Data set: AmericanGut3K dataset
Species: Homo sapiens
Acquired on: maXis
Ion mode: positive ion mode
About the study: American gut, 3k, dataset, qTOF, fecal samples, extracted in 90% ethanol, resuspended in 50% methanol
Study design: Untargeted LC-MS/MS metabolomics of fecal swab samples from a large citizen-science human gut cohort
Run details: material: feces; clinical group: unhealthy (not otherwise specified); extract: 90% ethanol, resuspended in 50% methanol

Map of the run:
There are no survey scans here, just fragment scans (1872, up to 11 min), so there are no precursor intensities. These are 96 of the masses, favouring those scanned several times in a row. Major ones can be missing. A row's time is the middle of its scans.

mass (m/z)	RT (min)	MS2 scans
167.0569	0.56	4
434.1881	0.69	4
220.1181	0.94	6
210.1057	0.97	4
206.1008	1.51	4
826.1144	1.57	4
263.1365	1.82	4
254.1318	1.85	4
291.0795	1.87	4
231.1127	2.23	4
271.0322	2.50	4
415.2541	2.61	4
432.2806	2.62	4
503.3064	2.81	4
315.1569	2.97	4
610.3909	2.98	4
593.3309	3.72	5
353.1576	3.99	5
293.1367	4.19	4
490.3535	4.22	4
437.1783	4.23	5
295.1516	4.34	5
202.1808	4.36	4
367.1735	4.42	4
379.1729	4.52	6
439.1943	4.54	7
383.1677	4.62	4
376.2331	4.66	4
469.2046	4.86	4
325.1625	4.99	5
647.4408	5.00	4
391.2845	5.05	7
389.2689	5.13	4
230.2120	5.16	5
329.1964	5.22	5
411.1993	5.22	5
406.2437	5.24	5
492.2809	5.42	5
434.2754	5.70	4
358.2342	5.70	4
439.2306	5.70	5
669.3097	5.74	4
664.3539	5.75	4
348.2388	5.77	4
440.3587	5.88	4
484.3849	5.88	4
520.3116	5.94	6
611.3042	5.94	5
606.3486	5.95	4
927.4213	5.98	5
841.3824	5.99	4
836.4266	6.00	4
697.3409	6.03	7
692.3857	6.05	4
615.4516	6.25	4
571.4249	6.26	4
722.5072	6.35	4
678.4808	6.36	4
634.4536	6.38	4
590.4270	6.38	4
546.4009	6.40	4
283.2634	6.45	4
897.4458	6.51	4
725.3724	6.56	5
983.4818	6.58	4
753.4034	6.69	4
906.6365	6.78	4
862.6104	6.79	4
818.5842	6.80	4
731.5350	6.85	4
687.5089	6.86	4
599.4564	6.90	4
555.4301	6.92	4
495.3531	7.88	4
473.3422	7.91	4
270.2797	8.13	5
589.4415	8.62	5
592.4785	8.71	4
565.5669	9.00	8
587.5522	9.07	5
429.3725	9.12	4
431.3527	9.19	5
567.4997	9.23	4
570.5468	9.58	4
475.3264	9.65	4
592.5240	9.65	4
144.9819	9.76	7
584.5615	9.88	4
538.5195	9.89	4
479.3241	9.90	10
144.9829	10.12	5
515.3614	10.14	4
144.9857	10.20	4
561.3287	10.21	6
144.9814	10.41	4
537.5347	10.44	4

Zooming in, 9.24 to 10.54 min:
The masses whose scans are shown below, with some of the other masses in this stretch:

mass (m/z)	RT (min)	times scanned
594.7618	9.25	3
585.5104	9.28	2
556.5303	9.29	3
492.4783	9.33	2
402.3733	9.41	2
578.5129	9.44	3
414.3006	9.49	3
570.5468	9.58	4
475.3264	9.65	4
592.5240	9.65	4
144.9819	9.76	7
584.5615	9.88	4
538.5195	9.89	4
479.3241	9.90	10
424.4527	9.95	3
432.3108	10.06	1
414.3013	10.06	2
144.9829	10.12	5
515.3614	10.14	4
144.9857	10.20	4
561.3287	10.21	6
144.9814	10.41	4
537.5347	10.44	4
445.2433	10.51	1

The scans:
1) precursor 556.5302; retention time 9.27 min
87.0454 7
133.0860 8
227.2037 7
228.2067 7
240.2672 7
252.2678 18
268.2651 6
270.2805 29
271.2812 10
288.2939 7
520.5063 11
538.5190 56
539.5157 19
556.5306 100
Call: Ion C34H70NO4+, likely [M+H]+ of C34H69NO4; structure open. Confidence 0.90. Class: Sphingolipids. A better scan would help confirm this.
Peak assignments:
556.5306 C34H70NO4+ precursor
538.5190 C34H68NO3+ (H2O lost)
520.5063 C34H66NO2+ (2 H2O lost)
252.2678 C17H34N+
240.2672 C16H34N+

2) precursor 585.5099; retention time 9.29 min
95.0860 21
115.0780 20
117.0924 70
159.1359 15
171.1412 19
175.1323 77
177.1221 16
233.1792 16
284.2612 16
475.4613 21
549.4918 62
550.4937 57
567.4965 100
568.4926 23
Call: Ion formula probably C35H69O6+.

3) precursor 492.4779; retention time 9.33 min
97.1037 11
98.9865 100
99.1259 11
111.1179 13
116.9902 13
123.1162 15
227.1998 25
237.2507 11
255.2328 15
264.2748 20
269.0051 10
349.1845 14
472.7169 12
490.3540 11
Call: The ion is C32H62NO2+. A better scan would help confirm this. Some main peaks are unassigned, so the spectrum may be mixed.

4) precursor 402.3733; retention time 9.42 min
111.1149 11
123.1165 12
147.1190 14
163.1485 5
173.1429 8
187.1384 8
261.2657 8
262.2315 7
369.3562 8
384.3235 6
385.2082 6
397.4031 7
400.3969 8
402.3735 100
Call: Ion formula probably C27H48NO+. A better scan would help confirm this.

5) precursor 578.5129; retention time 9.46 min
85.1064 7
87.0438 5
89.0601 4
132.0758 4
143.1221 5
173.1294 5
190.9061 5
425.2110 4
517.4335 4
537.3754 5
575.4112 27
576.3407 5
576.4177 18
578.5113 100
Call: The ion is C34H69NNaO4+. Another ion of the same compound would help confirm this.

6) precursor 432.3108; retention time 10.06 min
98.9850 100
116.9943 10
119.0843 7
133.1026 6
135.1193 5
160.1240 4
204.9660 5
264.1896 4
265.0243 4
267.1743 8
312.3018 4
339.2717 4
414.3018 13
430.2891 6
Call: Ion formula probably C26H42NO4+. Some main peaks are unassigned, so the spectrum may be mixed.

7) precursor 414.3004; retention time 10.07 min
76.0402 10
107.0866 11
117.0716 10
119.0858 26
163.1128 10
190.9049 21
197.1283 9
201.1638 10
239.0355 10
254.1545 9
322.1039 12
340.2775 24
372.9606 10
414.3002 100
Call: Ion formula probably C26H40NO3+.

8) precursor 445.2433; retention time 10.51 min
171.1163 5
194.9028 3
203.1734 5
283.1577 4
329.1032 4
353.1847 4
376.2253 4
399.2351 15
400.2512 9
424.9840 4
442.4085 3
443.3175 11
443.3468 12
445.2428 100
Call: Precursor loses CH2O2 to 399.2351. Fragments with one fitting formula: 171.1163 C13H15+.

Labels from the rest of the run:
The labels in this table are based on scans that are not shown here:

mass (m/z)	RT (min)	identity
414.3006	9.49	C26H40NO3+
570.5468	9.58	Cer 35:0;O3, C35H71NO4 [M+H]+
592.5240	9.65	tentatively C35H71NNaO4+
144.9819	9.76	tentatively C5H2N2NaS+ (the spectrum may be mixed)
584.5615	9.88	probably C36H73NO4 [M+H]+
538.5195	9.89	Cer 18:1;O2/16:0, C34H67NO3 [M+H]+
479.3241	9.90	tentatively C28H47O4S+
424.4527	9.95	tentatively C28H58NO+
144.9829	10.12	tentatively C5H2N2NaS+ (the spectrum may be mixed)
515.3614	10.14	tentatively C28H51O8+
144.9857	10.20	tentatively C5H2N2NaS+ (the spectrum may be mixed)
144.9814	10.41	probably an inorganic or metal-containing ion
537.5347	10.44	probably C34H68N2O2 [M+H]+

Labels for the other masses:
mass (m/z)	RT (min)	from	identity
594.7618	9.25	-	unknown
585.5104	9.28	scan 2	tentatively C35H69O6+
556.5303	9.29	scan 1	probably C34H69NO4 [M+H]+
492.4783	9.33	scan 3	probably C32H62NO2+ (the spectrum may be mixed)
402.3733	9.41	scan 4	tentatively C27H48NO+
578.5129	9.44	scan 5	probably C34H69NNaO4+
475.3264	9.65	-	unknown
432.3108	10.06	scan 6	tentatively C26H42NO4+ (the spectrum may be mixed)
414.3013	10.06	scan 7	tentatively C26H40NO3+
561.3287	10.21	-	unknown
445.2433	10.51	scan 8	unknown